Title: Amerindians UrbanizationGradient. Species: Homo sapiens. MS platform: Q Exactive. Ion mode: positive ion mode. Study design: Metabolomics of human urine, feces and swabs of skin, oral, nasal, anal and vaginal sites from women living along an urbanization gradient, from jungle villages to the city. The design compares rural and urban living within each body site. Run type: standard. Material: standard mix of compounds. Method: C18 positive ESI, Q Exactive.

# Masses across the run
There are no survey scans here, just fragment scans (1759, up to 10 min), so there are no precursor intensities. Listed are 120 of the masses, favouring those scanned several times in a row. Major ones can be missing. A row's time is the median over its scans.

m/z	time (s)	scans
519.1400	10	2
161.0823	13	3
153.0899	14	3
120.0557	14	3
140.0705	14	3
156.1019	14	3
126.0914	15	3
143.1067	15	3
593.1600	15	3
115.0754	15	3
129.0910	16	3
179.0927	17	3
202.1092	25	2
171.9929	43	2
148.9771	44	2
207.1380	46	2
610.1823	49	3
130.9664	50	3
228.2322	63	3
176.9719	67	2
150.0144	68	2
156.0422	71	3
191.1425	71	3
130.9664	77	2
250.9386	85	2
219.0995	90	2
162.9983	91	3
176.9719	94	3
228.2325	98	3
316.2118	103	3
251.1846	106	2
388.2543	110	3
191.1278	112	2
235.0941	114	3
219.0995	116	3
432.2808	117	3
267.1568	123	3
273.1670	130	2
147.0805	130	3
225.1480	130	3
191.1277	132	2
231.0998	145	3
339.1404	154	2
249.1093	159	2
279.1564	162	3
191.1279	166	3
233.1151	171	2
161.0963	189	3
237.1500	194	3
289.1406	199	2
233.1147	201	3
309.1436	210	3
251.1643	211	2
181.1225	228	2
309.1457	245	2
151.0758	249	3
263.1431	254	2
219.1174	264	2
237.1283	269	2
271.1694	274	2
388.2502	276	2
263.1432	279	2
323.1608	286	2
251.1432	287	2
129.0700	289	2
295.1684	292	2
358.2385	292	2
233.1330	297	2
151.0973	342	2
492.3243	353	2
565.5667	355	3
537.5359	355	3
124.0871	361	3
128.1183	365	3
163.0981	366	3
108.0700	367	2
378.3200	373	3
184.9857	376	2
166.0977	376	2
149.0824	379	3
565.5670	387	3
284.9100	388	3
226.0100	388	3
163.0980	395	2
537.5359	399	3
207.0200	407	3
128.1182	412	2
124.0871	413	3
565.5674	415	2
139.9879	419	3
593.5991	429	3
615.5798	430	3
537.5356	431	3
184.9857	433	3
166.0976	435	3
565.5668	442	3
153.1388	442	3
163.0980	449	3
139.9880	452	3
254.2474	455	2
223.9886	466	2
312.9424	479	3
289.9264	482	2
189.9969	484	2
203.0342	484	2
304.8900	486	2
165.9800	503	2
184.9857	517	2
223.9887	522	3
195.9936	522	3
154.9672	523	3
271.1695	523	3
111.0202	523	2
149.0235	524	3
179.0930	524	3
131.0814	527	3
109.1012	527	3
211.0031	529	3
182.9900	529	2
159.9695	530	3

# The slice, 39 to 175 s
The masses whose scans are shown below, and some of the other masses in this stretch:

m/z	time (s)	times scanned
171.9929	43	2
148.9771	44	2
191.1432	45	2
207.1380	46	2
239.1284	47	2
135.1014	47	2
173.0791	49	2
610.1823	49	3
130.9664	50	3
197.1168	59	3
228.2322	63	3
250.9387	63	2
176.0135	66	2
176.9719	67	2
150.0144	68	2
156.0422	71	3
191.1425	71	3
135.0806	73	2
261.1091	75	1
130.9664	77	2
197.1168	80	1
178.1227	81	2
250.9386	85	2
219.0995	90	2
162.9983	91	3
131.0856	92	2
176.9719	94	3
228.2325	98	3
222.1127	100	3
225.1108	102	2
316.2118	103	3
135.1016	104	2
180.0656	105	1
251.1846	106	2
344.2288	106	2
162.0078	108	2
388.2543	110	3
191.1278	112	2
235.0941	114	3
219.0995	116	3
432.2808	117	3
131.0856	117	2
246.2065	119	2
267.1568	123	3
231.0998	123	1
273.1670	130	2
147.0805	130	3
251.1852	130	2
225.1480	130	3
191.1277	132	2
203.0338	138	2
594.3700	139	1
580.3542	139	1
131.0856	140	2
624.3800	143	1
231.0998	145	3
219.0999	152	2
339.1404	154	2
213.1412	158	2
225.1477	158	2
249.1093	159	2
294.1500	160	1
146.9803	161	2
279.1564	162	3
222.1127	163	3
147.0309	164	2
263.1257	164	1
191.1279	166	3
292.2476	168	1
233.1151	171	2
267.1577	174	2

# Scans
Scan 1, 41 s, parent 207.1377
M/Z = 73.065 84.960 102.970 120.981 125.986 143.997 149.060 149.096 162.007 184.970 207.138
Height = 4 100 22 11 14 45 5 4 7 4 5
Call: The ion is C13H19O2+. This scan alone may not settle the call. Much of the strong signal is not assigned to this ion.

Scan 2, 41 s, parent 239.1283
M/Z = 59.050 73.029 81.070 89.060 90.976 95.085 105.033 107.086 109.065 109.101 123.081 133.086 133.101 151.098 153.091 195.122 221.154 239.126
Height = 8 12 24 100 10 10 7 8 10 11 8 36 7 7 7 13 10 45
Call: C13H19O4+; most likely C13H18O4 as [M+H]+. No structure assigned. This scan alone may not settle the call. (p = 0.82).
Peaks:
239.126: C13H19O4+ (precursor)
153.091: C9H13O2+
151.098: C6H15O4+
133.101: C10H13+
133.086: C6H13O3+
123.081: C8H11O+
109.101: C8H13+
109.065: C7H9O+
107.086: C8H11+
105.033: C7H5O+
95.085: C7H11+
89.060: C4H9O2+
81.070: C6H9+
73.029: C3H5O2+
59.050: C3H7O+

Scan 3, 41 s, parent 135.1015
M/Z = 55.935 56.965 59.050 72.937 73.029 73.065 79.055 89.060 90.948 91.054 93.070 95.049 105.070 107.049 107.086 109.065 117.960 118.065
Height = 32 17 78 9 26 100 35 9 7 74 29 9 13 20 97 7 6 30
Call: C6H15O3+; most likely C6H14O3 as [M+H]+. No structure assigned.

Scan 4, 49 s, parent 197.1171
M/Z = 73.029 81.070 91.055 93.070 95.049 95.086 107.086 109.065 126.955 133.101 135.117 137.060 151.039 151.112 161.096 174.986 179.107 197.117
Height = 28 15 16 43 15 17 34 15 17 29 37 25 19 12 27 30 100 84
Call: [M+H]+ of C11H16O3. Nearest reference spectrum Loliolide, CC1(C)CC(O)CC2(C)OC(=O)C=C12; the fit is partial, so an isomer is as likely. Belongs to Benzofurans.
Peaks:
197.117: C11H17O3+ (precursor)
179.107: C11H15O2+
161.096: C11H13O+
151.112: C10H15O+
137.060: C8H9O2+
135.117: C10H15+
133.101: C10H13+
109.065: C7H9O+
107.086: C8H11+
95.086: C7H11+
95.049: C6H7O+
93.070: C7H9+
91.055: C7H7+
81.070: C6H9+

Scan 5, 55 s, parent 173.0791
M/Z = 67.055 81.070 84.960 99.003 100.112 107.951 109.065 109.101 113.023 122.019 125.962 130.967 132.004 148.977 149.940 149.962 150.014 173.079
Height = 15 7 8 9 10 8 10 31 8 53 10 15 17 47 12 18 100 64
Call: Ion formula probably C6H14NaO4+. This spectrum alone may not be enough to confirm it. Much of the strong signal is not assigned to this ion.

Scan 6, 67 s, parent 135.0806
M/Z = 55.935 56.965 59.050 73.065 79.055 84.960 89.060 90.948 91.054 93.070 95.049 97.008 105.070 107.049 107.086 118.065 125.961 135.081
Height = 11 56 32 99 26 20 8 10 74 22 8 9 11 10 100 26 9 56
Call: The ion is C9H11O+. (p = 1.00).
Peaks:
135.081: C9H11O+ (precursor)
107.086: C8H11+
107.049: C7H7O+
105.070: C8H9+
95.049: C6H7O+
93.070: C7H9+
91.054: C7H7+
79.055: C6H7+
59.050: C3H7O+

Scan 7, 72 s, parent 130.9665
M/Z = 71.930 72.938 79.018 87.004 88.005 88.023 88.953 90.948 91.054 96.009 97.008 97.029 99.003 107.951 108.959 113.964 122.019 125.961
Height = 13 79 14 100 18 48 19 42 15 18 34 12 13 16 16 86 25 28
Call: Reads as iron adduct ion (FeC2H5NO2+). (p = 0.97)

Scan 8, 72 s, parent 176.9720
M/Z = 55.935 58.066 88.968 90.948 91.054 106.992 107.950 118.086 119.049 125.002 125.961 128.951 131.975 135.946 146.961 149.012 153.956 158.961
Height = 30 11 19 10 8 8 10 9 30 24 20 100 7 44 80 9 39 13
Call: Reads as inorganic or metal-containing ion. (p = 0.80)

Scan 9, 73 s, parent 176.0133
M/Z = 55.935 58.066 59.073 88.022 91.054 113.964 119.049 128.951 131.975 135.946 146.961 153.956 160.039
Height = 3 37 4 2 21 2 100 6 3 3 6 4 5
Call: Unknown.

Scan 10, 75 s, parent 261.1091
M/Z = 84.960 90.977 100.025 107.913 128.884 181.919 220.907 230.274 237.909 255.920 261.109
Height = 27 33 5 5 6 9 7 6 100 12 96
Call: Reads as inorganic or metal-containing ion. (p = 0.80)

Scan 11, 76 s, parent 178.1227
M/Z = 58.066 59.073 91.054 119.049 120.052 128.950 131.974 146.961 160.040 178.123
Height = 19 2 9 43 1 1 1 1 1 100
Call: The ion is C11H16NO+. (p = 1.00). Likely class: Benzene and substituted derivatives.
Candidates for C11H16NO [M]+, with the chance of each:
(3-formylphenyl)methyl-trimethylazanium, C[N+](C)(C)Cc1cccc(C=O)c1, p=0.15
(2-formylphenyl)methyl-trimethylazanium, C[N+](C)(C)Cc1ccccc1C=O, p=0.15
trimethyl(phenacyl)azanium, C[N+](C)(C)CC(=O)c1ccccc1, p=0.15
(4-formylphenyl)methyl-trimethylazanium, C[N+](C)(C)Cc1ccc(C=O)cc1, p=0.04
something else, p=0.51
Peaks:
178.123: C11H16NO+ (precursor)
119.049: C8H7O+
91.054: C7H7+
58.066: C3H8N+

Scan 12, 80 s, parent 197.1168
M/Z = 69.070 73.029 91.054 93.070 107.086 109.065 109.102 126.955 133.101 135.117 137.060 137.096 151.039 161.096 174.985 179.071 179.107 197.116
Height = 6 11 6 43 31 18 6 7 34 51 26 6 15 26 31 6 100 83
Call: Ion formula probably C11H17O3+. (p = 0.83).
Candidates for C11H16O3 [M+H]+, with the chance of each:
Loliolide, CC1(C)CC(O)CC2(C)OC(=O)C=C12, p=0.11
something else, p=0.89
Peaks:
197.116: C11H17O3+ (precursor)
179.107: C11H15O2+
161.096: C11H13O+
137.096: C9H13O+
137.060: C8H9O2+
135.117: C10H15+
133.101: C10H13+
109.102: C8H13+
109.065: C7H9O+
107.086: C8H11+
93.070: C7H9+
91.054: C7H7+
73.029: C3H5O2+
69.070: C5H9+

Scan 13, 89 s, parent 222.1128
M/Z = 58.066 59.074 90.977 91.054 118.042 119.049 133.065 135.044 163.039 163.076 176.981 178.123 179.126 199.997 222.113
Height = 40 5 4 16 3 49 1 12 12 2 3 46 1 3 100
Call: The ion is C12H16NO3+. (p = 1.00).
Candidates for C12H16NO3 [M]+, with the chance of each:
C[N+](C)(C)CC(=O)c1ccc(C(=O)O)cc1 (in silico), p=0.09
C[N+](C)(C)C(C(=O)O)C(=O)c1ccccc1 (in silico), p=0.07
something else, p=0.84
Peaks:
222.113: C12H16NO3+ (precursor)
178.123: C11H16NO+
163.076: C10H11O2+
163.039: C9H7O3+
135.044: C8H7O2+
119.049: C8H7O+
91.054: C7H7+
58.066: C3H8N+

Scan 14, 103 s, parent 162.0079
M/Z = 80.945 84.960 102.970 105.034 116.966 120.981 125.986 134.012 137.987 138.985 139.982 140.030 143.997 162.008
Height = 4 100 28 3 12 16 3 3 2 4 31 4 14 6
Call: Reads as inorganic or metal-containing ion. (p = 0.80)

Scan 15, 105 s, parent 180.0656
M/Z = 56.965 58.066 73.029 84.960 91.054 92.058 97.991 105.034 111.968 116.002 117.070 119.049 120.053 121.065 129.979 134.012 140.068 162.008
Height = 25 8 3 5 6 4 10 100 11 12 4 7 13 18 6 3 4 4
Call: The ion is C9H10NO3+. (p = 1.00). Likely class: Benzene and substituted derivatives.
Peaks:
121.065: C8H9O+
119.049: C8H7O+
105.034: C7H5O+
91.054: C7H7+

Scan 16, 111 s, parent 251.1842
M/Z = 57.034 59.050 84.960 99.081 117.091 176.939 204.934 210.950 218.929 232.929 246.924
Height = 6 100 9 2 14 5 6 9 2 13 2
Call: [M+H]+ of C12H26O5; best candidate, uncertain: Tetrapropylene glycol, CC(O)COC(C)COC(C)COC(C)CO. (p = 0.63). Likely class: Organooxygen compounds.
Candidates for C12H26O5 [M+H]+, with the chance of each:
Tetrapropylene glycol, CC(O)COC(C)COC(C)COC(C)CO, p=0.63
CC(O)COC(C)COCC(C)OCC(C)O, p=0.05
something else, p=0.32
Peaks:
117.091: C6H13O2+
59.050: C3H7O+
57.034: C3H5O+

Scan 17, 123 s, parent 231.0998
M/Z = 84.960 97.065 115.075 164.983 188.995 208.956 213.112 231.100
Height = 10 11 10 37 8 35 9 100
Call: Reads as inorganic or metal-containing ion. (p = 0.80)

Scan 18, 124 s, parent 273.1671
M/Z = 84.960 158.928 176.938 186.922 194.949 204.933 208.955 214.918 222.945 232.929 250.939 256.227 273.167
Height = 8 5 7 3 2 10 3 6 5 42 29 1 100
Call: The ion is C12H26NaO5+. This ion alone may not settle the call.

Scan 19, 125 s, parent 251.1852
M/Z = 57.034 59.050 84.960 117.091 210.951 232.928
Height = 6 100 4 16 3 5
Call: [M+H]+ of C12H26O5; best candidate, uncertain: Tetrapropylene glycol, CC(O)COC(C)COC(C)COC(C)CO. (p = 0.64). Likely class: Organooxygen compounds.
Candidates for C12H26O5 [M+H]+, with the chance of each:
Tetrapropylene glycol, CC(O)COC(C)COC(C)COC(C)CO, p=0.64
CC(O)COC(C)COCC(C)OCC(C)O, p=0.05
something else, p=0.31
Peaks:
117.091: C6H13O2+
59.050: C3H7O+
57.034: C3H5O+

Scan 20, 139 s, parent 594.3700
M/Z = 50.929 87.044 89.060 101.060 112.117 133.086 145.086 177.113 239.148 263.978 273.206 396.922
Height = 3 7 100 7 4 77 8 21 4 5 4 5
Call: C25H56NO14+; most likely C25H52O14 as [M+NH4]+. No structure assigned. (p = 0.96). Likely class: Glycerolipids.
Candidates for C25H52O14 [M+NH4]+, with the chance of each:
OCCOCCOCCOCCOCCOCCOCC(O)COCCOCCOCCOCCOCCO (in silico), p=0.07
OCCOCCOCCOCCOCCOCCOCCOCCOCCOCCOCCOCC(O)CO (in silico), p=0.05
COC(O)COCCOCCOCCOCCOCCOCCOCCOCCOCCOCCOCCO, p=0.04
OCCOCCOCCOCCOCCOCCOCCOCC(O)COCCOCCOCCOCCO (in silico), p=0.03
something else, p=0.81
Peaks:
273.206: C15H29O4+
177.113: C8H17O4+
145.086: C7H13O3+
133.086: C6H13O3+
101.060: C5H9O2+
89.060: C4H9O2+
87.044: C4H7O2+

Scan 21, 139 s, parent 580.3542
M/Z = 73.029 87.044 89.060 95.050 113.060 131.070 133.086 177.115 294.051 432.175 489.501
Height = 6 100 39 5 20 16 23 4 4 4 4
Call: Ion formula probably C24H54NO14+. (p = 0.66). Likely class: Organooxygen compounds.
Candidates for C24H50O14 [M+NH4]+, with the chance of each:
OCCOCCOCCOCCOCCOCCOCCOCCOCCOCCOCCOCCOO, p=0.20
OCCOCCOCCOCCOCCOCCOOCCOCCOCCOCCOCCOCCO, p=0.04
something else, p=0.76
Peaks:
133.086: C6H13O3+
131.070: C6H11O3+
113.060: C6H9O2+
95.050: C6H7O+
89.060: C4H9O2+
87.044: C4H7O2+
73.029: C3H5O2+

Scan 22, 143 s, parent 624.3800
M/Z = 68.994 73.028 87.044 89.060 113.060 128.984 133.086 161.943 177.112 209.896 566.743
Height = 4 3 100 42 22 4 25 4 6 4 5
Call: Small ions: 113.060 C6H9O2+, 89.060 C4H9O2+, 87.044 C4H7O2+.

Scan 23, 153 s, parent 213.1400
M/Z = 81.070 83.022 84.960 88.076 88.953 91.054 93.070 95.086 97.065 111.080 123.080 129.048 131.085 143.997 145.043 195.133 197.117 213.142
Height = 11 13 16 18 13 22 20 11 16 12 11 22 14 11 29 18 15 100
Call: Small ions: 131.085 C10H11+, 95.086 C7H11+, 93.070 C7H9+, 91.054 C7H7+, 81.070 C6H9+.

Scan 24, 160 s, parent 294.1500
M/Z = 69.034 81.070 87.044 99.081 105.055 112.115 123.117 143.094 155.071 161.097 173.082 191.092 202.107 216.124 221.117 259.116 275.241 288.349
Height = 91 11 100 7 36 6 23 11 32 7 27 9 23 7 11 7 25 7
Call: Small ions: 123.117 C9H15+, 105.055 C4H9O3+, 99.081 C6H11O+, 87.044 C4H7O2+, 81.070 C6H9+, 69.034 C4H5O+.

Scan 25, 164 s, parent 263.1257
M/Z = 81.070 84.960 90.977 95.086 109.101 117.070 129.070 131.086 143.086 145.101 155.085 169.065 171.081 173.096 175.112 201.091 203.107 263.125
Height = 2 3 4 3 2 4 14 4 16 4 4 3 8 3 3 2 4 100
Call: The ion is C13H20NaO4+. This ion alone may not settle the call. (p = 0.95).
Peaks:
263.125: C13H20NaO4+ (precursor)
203.107: C13H15O2+
175.112: C12H15O+
173.096: C12H13O+
171.081: C12H11O+
155.085: C12H11+
145.101: C11H13+
143.086: C11H11+
131.086: C10H11+
129.070: C10H9+
117.070: C9H9+
109.101: C8H13+
95.086: C7H11+
81.070: C6H9+

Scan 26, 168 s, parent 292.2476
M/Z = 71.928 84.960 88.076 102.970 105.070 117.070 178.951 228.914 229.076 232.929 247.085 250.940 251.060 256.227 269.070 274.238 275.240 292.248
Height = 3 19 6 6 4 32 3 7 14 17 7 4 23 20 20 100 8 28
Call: Ranked ion formulas (unconfirmed): C15H34NO4+ 0.75. If right, neutral C15H33NO4, [M+H]+. If C15H34NO4+: assigned ions: 274.238 C15H32NO3+, 256.227 C15H30NO2+, 117.070 C9H9+, 105.070 C8H9+, 88.076 C4H10NO+. Neutral losses: H2O to 274.238, 2 H2O to 256.227.

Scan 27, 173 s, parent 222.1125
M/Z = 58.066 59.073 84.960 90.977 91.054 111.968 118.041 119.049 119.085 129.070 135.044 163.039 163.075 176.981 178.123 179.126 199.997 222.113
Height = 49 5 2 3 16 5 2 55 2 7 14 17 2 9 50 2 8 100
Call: The ion is C12H16NO3+. (p = 1.00).
Candidates for C12H16NO3 [M]+, with the chance of each:
C[N+](C)(C)CC(=O)c1ccc(C(=O)O)cc1 (in silico), p=0.09
C[N+](C)(C)C(C(=O)O)C(=O)c1ccccc1 (in silico), p=0.07
something else, p=0.84
Peaks:
222.113: C12H16NO3+ (precursor)
178.123: C11H16NO+
163.075: C10H11O2+
163.039: C9H7O3+
135.044: C8H7O2+
129.070: C10H9+
119.049: C8H7O+
91.054: C7H7+
58.066: C3H8N+

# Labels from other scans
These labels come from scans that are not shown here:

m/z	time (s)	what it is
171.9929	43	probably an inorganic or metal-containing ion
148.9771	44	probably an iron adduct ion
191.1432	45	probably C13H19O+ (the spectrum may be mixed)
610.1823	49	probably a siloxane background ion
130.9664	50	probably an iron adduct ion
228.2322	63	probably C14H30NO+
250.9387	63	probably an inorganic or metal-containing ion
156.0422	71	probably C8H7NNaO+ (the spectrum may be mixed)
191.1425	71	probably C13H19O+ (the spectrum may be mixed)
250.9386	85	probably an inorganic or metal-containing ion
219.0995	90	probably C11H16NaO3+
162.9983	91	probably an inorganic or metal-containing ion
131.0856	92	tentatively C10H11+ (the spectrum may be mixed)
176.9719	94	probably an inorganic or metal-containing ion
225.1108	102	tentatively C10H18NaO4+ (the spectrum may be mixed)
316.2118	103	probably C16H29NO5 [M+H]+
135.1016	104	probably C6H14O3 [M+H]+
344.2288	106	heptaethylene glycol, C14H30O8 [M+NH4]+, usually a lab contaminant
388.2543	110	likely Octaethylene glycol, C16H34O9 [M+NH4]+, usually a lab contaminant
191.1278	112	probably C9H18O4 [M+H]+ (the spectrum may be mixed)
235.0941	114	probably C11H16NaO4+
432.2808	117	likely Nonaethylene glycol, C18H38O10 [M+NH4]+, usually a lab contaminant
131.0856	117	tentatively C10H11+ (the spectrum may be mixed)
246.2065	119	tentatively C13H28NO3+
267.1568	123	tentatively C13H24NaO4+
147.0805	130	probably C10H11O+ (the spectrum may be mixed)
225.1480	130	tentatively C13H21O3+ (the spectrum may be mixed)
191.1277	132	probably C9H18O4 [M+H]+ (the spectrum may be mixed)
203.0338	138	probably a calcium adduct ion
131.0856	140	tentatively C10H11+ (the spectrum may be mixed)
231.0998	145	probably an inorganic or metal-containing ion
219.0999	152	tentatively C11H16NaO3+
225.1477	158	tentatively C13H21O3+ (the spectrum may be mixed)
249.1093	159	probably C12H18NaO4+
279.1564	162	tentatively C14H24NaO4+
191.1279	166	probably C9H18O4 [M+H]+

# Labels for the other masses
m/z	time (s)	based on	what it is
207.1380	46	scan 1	probably C13H19O2+ (the spectrum may be mixed)
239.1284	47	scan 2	probably C13H18O4 [M+H]+
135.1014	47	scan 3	probably C6H14O3 [M+H]+
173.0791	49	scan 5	tentatively C6H14NaO4+ (the spectrum may be mixed)
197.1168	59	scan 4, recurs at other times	tentatively Loliolide or an isomer, C11H16O3 [M+H]+ (perhaps background, or a peak's tail)
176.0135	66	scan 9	no label
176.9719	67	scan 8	probably an inorganic or metal-containing ion
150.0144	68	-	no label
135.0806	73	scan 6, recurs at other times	C9H11O+ (perhaps background, or a peak's tail)
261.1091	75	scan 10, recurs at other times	probably an inorganic or metal-containing ion (perhaps background, or a peak's tail)
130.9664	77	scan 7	probably an iron adduct ion
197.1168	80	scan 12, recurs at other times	tentatively C11H17O3+ (perhaps background, or a peak's tail)
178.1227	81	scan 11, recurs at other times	C11H16NO+ (perhaps background, or a peak's tail)
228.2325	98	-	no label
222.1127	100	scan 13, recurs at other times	C12H16NO3+ (perhaps background, or a peak's tail)
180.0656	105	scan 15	C9H10NO3+
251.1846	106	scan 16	tentatively Tetrapropylene glycol, C12H26O5 [M+H]+, usually a lab contaminant
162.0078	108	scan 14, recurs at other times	probably an inorganic or metal-containing ion (perhaps background, or a peak's tail)
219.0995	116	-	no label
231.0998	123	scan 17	probably an inorganic or metal-containing ion
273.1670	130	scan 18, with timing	probably [M+Na]+ of the molecule that gives 251.1852 (tentatively Tetrapropylene glycol), usually a lab contaminant
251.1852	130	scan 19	tentatively Tetrapropylene glycol, C12H26O5 [M+H]+, usually a lab contaminant
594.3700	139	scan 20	probably C25H52O14 [M+NH4]+
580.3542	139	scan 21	tentatively C24H54NO14+
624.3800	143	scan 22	no label
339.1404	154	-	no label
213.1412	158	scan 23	no label
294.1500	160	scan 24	no label
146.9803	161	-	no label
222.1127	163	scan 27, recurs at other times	C12H16NO3+ (perhaps background, or a peak's tail)
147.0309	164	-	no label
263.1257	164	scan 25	probably C13H20NaO4+
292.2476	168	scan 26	no label
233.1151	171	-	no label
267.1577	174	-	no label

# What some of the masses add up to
- At 130 s, 2 masses probably come from one molecule, tentatively Tetrapropylene glycol (C12H26O5), usually a lab contaminant: 251.1852 [M+H]+ and 273.1670 [M+Na]+.